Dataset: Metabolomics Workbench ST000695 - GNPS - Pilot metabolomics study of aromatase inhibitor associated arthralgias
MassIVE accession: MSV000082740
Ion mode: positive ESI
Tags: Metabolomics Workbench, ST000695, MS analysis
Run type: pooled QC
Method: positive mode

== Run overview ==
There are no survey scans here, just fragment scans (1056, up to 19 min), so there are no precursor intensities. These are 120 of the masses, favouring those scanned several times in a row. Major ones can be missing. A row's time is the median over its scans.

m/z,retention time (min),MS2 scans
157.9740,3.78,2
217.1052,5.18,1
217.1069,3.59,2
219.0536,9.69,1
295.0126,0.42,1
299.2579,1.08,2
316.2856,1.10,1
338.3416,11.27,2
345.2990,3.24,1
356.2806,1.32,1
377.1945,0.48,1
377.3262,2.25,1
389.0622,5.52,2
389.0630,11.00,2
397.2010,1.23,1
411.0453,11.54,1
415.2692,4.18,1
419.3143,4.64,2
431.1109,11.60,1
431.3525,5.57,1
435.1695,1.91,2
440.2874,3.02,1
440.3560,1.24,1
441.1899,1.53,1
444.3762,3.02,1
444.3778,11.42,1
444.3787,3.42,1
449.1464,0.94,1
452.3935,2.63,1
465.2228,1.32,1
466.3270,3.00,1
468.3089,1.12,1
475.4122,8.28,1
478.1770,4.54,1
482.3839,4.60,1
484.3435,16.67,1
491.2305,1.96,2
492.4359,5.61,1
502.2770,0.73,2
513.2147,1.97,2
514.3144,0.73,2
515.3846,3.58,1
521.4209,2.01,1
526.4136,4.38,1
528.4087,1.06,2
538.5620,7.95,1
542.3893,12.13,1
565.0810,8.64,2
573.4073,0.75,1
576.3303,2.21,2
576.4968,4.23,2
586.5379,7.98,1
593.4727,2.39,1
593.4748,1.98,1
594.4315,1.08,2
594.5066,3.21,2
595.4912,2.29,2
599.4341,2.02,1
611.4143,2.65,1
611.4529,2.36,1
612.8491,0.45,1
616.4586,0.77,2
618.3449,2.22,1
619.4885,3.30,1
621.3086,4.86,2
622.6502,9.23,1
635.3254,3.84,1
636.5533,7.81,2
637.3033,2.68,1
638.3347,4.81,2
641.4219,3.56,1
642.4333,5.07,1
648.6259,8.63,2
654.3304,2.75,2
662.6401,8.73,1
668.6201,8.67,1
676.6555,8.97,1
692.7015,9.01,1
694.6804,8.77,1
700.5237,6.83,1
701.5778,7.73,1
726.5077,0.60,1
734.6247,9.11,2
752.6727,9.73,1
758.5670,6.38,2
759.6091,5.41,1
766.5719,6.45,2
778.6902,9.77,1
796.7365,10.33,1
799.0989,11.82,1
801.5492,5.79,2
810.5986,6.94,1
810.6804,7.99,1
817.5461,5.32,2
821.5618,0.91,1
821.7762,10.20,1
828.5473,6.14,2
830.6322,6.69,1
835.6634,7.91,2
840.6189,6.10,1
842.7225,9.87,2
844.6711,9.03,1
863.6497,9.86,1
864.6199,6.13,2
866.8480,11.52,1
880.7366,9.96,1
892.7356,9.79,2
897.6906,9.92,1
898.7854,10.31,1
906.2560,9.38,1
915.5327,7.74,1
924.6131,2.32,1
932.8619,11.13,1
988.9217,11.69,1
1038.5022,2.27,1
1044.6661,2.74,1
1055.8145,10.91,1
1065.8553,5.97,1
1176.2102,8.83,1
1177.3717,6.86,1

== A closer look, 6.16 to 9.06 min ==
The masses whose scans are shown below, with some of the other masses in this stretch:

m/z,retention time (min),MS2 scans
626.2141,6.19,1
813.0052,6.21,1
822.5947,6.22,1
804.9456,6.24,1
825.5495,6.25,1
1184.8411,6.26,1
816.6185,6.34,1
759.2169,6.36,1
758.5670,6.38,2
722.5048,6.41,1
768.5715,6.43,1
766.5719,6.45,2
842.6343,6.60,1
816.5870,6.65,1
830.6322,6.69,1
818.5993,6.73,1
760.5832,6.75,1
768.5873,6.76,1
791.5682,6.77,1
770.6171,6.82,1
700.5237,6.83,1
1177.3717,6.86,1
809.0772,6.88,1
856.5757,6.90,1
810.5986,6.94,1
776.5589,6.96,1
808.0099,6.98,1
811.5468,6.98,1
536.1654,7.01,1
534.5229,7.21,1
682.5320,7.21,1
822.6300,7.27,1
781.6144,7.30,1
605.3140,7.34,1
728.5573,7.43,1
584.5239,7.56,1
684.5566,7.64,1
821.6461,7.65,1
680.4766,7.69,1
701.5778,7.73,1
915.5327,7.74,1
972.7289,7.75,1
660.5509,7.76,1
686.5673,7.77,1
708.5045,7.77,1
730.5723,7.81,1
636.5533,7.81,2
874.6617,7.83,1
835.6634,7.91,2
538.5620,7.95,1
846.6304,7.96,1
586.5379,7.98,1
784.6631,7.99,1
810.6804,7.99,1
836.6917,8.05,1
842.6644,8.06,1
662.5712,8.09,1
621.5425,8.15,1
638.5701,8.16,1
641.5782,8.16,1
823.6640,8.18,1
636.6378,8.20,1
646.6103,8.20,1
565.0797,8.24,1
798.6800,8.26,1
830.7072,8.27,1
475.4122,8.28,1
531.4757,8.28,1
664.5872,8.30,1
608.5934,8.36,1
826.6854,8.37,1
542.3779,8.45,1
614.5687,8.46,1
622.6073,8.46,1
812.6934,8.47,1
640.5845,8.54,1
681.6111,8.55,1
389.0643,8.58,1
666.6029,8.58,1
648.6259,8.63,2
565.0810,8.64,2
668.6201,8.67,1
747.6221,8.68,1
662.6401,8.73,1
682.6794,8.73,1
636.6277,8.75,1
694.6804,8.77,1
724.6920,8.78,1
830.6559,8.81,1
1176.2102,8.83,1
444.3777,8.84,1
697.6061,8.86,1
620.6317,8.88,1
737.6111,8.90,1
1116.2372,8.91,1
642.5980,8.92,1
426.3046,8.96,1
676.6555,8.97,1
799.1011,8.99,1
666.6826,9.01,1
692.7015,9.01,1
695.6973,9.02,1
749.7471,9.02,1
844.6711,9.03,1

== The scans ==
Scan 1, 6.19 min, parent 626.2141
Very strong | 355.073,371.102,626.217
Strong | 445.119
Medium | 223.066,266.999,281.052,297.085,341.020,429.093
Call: Best formula C26H41N3O10S as [M+K]+; not identified further.
Fragment ions:
  626.217: C26H41KN3O10S+ (precursor)
  223.066: C9H16KN2S+

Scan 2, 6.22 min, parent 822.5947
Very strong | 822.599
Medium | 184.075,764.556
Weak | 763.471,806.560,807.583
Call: Formula only (level 4): ion C47H85NO8P+; adduct uncertain.
Fragment ions:
  822.599: C47H85NO8P+ (precursor)
  764.556: C44H79NO7P+ (loss of C3H6O)

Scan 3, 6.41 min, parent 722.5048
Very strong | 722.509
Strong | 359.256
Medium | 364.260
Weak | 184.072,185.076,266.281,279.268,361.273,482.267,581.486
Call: Composition C41H73NO7P+; not identified further. Estimated probability 1.00. Class: Glycerophospholipids.
Fragment ions:
  722.509: C41H73NO7P+ (precursor)
  482.267: C25H41NO6P+
  364.260: C18H39NO4P+
  361.273: C23H37O3+
  359.256: C23H35O3+
  279.268: C19H35O+
  184.072: C5H15NO4P+

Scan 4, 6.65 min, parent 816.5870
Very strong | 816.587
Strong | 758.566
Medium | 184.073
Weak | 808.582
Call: C48H83NO7P+; most likely C48H82NO7P as [M+H]+. No structure assigned. Estimated probability 0.95. Class: Glycerophospholipids.
Fragment ions:
  816.587: C48H83NO7P+ (precursor)
  184.073: C5H15NO4P+

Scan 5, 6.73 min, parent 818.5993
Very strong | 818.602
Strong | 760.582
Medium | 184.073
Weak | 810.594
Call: [M+H]+ of PC O-40:7, C48H84NO7P (rule-based lipid annotation). Sum composition; the individual chains are not resolved.
Fragment ions:
  818.602: C48H85NO7P+ (precursor)
  184.073: C5H15NO4P+

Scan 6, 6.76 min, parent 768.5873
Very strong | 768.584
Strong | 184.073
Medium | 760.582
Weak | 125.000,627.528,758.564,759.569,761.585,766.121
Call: Level 3: PC O-36:4 | C44H82NO7P | [M+H]+. Sum composition; the individual chains are not resolved.
Fragment ions:
  768.584: C44H83NO7P+ (precursor)
  184.073: C5H15NO4P+

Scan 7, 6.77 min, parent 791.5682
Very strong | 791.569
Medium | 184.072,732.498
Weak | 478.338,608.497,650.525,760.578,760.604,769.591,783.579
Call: A weak lead: SM 38:4;O3, C43H81N2O7P, [M+Na]+. Estimated probability 0.59.
Fragment ions:
  791.569: C43H81N2NaO7P+ (precursor)
  732.498: C40H72NNaO7P+ (loss of C3H9N)

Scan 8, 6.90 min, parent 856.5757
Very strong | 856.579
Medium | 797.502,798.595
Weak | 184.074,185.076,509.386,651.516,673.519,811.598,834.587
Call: C48H84NNaO8P+; most likely C48H84NO8P as [M+Na]+. No structure assigned. Estimated probability 0.89. Class: Glycerophospholipids.
Fragment ions:
  856.579: C48H84NNaO8P+ (precursor)
  797.502: C45H75NaO8P+ (loss of C3H9N)

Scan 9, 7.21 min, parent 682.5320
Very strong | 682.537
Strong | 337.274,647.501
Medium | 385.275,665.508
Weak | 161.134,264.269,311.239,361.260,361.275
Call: Tentative composition C43H72NO5+.
Fragment ions:
  682.537: C43H72NO5+ (precursor)
  647.501: C43H67O4+ (loss of H2O + NH3)
  385.275: C25H37O3+
  361.275: C23H37O3+
  337.274: C21H37O3+
  311.239: C22H31O+
  264.269: C18H34N+

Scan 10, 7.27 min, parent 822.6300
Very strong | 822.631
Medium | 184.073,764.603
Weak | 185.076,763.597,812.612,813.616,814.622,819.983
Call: Level 3: PC O-40:5 | C48H88NO7P | [M+H]+.
Fragment ions:
  822.631: C48H89NO7P+ (precursor)
  763.597: C46H84O6P+ (loss of C2H5NO)
  184.073: C5H15NO4P+

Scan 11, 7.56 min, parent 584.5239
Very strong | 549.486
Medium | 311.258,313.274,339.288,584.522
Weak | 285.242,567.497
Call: C35H70NO5+; most likely C35H66O5 as [M+NH4]+. No structure assigned. Estimated probability 1.00. Class: Glycerolipids.
Fragment ions:
  584.522: C35H70NO5+ (precursor)
  549.486: C35H65O4+ (loss of H2O + NH3)
  339.288: C21H39O3+
  313.274: C19H37O3+
  311.258: C19H35O3+
  285.242: C17H33O3+

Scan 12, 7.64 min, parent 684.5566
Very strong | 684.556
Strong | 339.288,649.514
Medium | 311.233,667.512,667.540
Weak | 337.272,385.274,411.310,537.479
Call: Composition C43H74NO5+; not identified further. Estimated probability 0.95. Class: Glycerolipids.
Fragment ions:
  684.556: C43H74NO5+ (precursor)
  649.514: C43H69O4+ (loss of H2O + NH3)
  411.310: C24H43O5+
  385.274: C25H37O3+
  339.288: C21H39O3+
  337.272: C21H37O3+

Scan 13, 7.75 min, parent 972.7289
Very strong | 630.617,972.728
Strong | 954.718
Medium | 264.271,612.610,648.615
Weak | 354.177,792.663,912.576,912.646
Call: Level 3: C54H101NO13 | [M+H]+ | Hex2Cer 18:1;O2/24:1 or isomer. Compound class: dihexosylceramide.
Fragment ions:
  972.728: C54H102NO13+ (precursor)
  954.718: C54H100NO12+ (loss of H2O)
  630.617: C42H80NO2+
  612.610: C42H78NO+

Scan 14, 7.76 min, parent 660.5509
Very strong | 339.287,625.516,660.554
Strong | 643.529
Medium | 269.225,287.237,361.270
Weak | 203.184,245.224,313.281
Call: Fragments are those of a diacylglycerol. Mass fits DG 18:1_20:4, C41H70O5, as [M+NH4]+.
Fragment ions:
  660.554: C41H74NO5+ (precursor)
  643.529: C41H71O5+ (loss of NH3)
  625.516: C41H69O4+ (loss of H2O + NH3)
  339.287: C21H39O3+
  287.237: C20H31O+
  269.225: C20H29+

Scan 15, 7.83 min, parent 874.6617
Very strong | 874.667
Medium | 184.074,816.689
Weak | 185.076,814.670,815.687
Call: Level 3: PC O-44:7 | C52H92NO7P | [M+H]+. Only the total of carbons and double bonds is known.
Fragment ions:
  874.667: C52H93NO7P+ (precursor)
  184.074: C5H15NO4P+

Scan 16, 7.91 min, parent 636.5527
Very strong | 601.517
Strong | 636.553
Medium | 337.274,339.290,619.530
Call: [M+NH4]+ of DG 18:1_18:2, C39H70O5 (rule-based lipid annotation). Chain lengths come from the fragments; sn-positions and double-bond positions are open.
Fragment ions:
  636.553: C39H74NO5+ (precursor)
  619.530: C39H71O5+ (loss of NH3)
  601.517: C39H69O4+ (loss of H2O + NH3)
  339.290: C21H39O3+
  337.274: C21H37O3+

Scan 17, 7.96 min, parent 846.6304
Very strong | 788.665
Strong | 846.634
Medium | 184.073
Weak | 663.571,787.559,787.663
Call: Tentative composition C48H90NNaO7P+. Another ion of the same compound would help confirm this. Some main peaks are unassigned, so the spectrum may be mixed.

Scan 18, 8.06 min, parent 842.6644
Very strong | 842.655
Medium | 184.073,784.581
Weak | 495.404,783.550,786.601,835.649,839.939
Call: Level 3: PC 40:2 | C48H92NO8P | [M+H]+. Sum composition; the individual chains are not resolved.
Fragment ions:
  842.655: C48H93NO8P+ (precursor)
  786.601: C44H85NO8P+ (loss of C4H8)
  784.581: C44H83NO8P+ (loss of C4H10)
  495.404: C30H55O5+
  184.073: C5H15NO4P+

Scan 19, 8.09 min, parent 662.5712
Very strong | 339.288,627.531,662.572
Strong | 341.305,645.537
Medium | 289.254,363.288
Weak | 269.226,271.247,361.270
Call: Composition C41H76NO5+; not identified further. Estimated probability 1.00. Class: Glycerolipids.
Fragment ions:
  662.572: C41H76NO5+ (precursor)
  627.531: C41H71O4+ (loss of H2O + NH3)
  363.288: C23H39O3+
  341.305: C21H41O3+
  339.288: C21H39O3+
  289.254: C20H33O+
  269.226: C20H29+

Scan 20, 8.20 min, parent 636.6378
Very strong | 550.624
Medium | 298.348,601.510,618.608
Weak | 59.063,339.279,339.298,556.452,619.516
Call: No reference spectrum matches. Tentative formulas, best first: C45H82N+ 0.21.

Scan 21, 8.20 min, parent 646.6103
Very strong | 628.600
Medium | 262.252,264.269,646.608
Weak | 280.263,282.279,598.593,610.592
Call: Composition C42H80NO3+; not identified further. Estimated probability 0.99. Class: Sphingolipids.
Fragment ions:
  646.608: C42H80NO3+ (precursor)
  628.600: C42H78NO2+ (loss of H2O)
  610.592: C42H76NO+ (loss of 2 H2O)
  264.269: C18H34N+
  262.252: C18H32N+

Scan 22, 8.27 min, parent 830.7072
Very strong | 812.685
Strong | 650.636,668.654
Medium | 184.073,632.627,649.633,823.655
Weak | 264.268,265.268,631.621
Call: Composition C48H96NO9+; not identified further. Estimated probability 0.92.
Fragment ions:
  668.654: C42H86NO4+ (loss of C6H10O5)
  649.633: C46H81O+
  264.268: C18H34N+

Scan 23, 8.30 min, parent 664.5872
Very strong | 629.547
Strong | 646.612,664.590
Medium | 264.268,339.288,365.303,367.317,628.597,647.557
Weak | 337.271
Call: Level 3: DG 38:3 | C41H74O5 | [M+NH4]+. Only the total of carbons and double bonds is known.
Fragment ions:
  664.590: C41H78NO5+ (precursor)
  647.557: C41H75O5+ (loss of NH3)
  629.547: C41H73O4+ (loss of H2O + NH3)
  367.317: C23H43O3+
  365.303: C23H41O3+
  339.288: C21H39O3+
  337.271: C21H37O3+
  264.268: C18H34N+

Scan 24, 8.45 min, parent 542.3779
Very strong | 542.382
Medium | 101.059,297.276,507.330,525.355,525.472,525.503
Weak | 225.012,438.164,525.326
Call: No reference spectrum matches. Tentative formulas, best first: C26H57NO8P+ 0.08. Neutral losses: NH3 to 525.355.

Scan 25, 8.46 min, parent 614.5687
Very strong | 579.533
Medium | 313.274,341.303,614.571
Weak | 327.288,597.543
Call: Lipid: DG 16:0_18:0 (C37H72O5, [M+NH4]+). Branching and the place of the chain on the backbone are not determined.
Fragment ions:
  614.571: C37H76NO5+ (precursor)
  579.533: C37H71O4+ (loss of H2O + NH3)
  341.303: C21H41O3+
  327.288: C20H39O3+
  313.274: C19H37O3+

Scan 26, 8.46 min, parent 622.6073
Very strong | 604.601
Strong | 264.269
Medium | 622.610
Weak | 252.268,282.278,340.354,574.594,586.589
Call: C40H80NO3+; most likely C40H79NO3 as [M+H]+. No structure assigned. Estimated probability 1.00. Class: Sphingolipids.
Fragment ions:
  622.610: C40H80NO3+ (precursor)
  604.601: C40H78NO2+ (loss of H2O)
  586.589: C40H76NO+ (loss of 2 H2O)
  282.278: C18H36NO+
  264.269: C18H34N+

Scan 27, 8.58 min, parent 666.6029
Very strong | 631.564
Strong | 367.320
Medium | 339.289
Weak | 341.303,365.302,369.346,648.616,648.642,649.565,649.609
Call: Lipid: DG 18:1_20:1 (C41H76O5, [M+NH4]+).
Fragment ions:
  631.564: C41H75O4+ (loss of H2O + NH3)
  367.320: C23H43O3+
  339.289: C21H39O3+

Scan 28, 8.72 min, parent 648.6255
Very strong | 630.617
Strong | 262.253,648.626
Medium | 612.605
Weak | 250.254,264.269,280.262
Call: Composition C42H82NO3+; not identified further. Estimated probability 1.00.
Fragment ions:
  648.626: C42H82NO3+ (precursor)
  630.617: C42H80NO2+ (loss of H2O)
  612.605: C42H78NO+ (loss of 2 H2O)
  280.262: C18H34NO+
  264.269: C18H34N+
  262.253: C18H32N+

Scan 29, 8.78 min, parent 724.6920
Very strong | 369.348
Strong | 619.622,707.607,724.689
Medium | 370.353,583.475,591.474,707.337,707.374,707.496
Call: Lipid: CE 22:1 (C49H86O2, [M+NH4]+). Double-bond position and branching are not determined.
Fragment ions:
  724.689: C49H90NO2+ (precursor)
  619.622: C45H79+ (loss of C4H11NO2)

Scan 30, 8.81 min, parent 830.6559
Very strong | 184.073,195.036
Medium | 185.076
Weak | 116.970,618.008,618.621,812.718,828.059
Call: Level 3: PC 39:1 | C47H92NO8P | [M+H]+.
Fragment ions:
  618.621: C41H80NO2+
  184.073: C5H15NO4P+

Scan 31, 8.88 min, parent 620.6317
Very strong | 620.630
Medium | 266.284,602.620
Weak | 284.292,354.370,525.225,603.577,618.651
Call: Composition C41H82NO2+; not identified further. Estimated probability 1.00. Class: Sphingolipids.
Fragment ions:
  620.630: C41H82NO2+ (precursor)
  602.620: C41H80NO+ (loss of H2O)
  354.370: C23H48NO+
  284.292: C18H38NO+
  266.284: C18H36N+

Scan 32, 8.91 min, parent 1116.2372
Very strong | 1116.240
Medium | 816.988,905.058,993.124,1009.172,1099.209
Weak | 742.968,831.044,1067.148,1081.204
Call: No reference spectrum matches. No confident formula. Neutral losses: NH3 to 1099.209, H2O + NH3 to 1081.204.

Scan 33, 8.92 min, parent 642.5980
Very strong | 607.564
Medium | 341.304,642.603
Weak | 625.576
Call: Tentative composition C39H80NO5+.
Fragment ions:
  642.603: C39H80NO5+ (precursor)
  607.564: C39H75O4+ (loss of H2O + NH3)
  341.304: C21H41O3+

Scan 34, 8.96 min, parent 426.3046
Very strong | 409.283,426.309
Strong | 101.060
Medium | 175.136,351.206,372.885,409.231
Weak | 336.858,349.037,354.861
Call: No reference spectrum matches. Tentative formulas, best first: C20H44NO8+ 0.21.

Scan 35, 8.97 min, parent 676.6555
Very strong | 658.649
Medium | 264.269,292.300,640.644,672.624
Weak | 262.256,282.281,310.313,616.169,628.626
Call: A weak lead: Cer 44:2;O2, C44H85NO3, [M+H]+. Estimated probability 0.97.
Fragment ions:
  658.649: C44H84NO2+ (loss of H2O)
  292.300: C20H38N+
  282.281: C18H36NO+
  264.269: C18H34N+

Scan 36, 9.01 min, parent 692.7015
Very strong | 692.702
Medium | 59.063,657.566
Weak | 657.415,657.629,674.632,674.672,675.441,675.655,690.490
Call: Tentative composition C44H90N3O2+. Another ion of the same compound would help confirm this.

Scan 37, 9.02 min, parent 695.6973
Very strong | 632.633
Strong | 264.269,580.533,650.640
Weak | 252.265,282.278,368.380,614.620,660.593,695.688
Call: Tentative composition C44H91N2O3+. Estimated probability 0.69.
Fragment ions:
  650.640: C42H84NO3+ (loss of C2H7N)
  632.633: C42H82NO2+
  614.620: C42H80NO+
  282.278: C18H36NO+
  264.269: C18H34N+

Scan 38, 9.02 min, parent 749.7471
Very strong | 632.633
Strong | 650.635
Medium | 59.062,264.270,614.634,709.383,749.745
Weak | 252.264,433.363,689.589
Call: Probably Cer 48:2;O2, C48H93NO3, as [M+NH4]+. Estimated probability 0.88.
Fragment ions:
  749.745: C48H97N2O3+ (precursor)
  632.633: C42H82NO2+ (loss of C6H15NO)
  264.270: C18H34N+

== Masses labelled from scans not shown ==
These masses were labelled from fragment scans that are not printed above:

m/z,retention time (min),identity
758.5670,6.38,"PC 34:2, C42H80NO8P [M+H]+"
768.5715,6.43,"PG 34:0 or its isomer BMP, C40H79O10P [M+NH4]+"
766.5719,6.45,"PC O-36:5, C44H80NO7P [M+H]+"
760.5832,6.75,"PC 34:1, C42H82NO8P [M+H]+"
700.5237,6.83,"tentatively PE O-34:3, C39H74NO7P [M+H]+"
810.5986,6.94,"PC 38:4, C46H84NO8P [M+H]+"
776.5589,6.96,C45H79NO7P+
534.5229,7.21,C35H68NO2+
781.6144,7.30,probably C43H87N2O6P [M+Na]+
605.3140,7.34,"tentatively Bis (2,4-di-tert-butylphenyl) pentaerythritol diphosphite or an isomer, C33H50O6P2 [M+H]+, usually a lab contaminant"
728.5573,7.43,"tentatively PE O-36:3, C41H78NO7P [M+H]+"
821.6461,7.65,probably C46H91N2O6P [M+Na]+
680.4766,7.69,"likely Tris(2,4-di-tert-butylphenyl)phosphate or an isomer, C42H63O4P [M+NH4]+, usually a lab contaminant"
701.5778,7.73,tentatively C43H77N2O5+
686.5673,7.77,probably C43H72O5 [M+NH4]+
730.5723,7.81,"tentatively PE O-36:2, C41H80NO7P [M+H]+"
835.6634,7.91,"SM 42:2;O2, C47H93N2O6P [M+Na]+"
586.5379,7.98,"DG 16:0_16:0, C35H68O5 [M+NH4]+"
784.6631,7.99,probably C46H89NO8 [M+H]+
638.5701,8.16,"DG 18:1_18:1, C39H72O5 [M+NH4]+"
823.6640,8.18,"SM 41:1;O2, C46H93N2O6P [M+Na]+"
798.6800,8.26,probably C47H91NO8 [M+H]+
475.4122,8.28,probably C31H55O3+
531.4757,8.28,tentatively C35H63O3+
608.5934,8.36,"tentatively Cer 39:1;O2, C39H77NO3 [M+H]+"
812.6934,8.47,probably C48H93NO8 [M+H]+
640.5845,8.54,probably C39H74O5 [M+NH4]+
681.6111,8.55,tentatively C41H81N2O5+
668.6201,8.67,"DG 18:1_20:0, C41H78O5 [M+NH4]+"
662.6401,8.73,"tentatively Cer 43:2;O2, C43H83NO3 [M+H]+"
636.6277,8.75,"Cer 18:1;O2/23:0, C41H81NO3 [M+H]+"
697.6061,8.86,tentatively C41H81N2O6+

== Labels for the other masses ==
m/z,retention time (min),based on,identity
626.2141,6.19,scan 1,probably C26H41N3O10S [M+K]+
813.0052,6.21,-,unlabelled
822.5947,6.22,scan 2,C47H85NO8P+
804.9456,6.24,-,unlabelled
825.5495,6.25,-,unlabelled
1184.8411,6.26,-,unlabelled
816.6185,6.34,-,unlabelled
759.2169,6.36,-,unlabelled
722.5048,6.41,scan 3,C41H73NO7P+
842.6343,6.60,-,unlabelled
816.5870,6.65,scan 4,probably C48H82NO7P [M+H]+
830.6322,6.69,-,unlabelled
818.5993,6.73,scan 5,"PC O-40:7, C48H84NO7P [M+H]+"
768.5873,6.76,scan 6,"PC O-36:4, C44H82NO7P [M+H]+"
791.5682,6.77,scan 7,"tentatively SM 38:4;O3, C43H81N2O7P [M+Na]+"
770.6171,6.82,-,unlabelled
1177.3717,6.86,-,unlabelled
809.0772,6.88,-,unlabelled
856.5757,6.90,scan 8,probably C48H84NO8P [M+Na]+
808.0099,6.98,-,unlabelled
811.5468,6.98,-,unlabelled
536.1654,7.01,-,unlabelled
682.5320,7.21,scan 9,tentatively C43H72NO5+
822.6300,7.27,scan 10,"PC O-40:5, C48H88NO7P [M+H]+"
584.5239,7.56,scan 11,probably C35H66O5 [M+NH4]+
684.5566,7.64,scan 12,C43H74NO5+
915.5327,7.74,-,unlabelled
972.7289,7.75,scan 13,"tentatively Hex2Cer 18:1;O2/24:1 or an isomer, C54H101NO13 [M+H]+"
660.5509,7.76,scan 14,"DG 18:1_20:4, C41H70O5 [M+NH4]+"
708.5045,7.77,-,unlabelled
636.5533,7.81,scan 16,"DG 18:1_18:2, C39H70O5 [M+NH4]+"
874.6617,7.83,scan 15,"PC O-44:7, C52H92NO7P [M+H]+"
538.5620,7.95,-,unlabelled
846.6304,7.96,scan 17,tentatively C48H90NNaO7P+ (the spectrum may be mixed)
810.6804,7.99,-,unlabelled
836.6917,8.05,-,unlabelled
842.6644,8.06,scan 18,"PC 40:2, C48H92NO8P [M+H]+"
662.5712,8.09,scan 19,C41H76NO5+
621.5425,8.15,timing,probably [M+H]+ of the molecule that gives 638.5701 (DG 18:1_18:1)
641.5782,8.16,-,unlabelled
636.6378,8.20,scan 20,unlabelled
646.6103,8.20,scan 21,C42H80NO3+
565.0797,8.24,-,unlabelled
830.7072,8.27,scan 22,C48H96NO9+
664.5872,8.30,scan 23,"DG 38:3, C41H74O5 [M+NH4]+"
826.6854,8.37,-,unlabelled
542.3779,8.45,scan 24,unlabelled
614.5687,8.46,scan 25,"DG 16:0_18:0, C37H72O5 [M+NH4]+"
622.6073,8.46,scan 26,probably C40H79NO3 [M+H]+
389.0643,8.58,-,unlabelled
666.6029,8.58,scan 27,"DG 18:1_20:1, C41H76O5 [M+NH4]+"
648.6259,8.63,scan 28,C42H82NO3+
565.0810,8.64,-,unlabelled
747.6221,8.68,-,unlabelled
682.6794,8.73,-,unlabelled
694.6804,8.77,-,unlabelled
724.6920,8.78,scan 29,"CE 22:1, C49H86O2 [M+NH4]+"
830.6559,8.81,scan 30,"PC 39:1, C47H92NO8P [M+H]+"
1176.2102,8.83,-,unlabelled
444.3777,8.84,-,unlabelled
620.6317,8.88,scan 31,C41H82NO2+
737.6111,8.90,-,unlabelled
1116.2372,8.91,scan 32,unlabelled
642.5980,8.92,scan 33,tentatively C39H80NO5+
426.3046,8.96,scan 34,unlabelled
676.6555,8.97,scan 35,"tentatively Cer 44:2;O2, C44H85NO3 [M+H]+"
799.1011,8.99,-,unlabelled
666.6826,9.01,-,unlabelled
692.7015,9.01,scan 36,tentatively C44H90N3O2+
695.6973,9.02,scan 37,tentatively C44H91N2O3+
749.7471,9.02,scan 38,"likely Cer 48:2;O2, C48H93NO3 [M+NH4]+"
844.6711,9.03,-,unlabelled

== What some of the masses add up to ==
- At 8.16 min, 2 masses probably come from one molecule, DG 18:1_18:1 (C39H72O5): 638.5701 [M+NH4]+ and 621.5425 [M+H]+.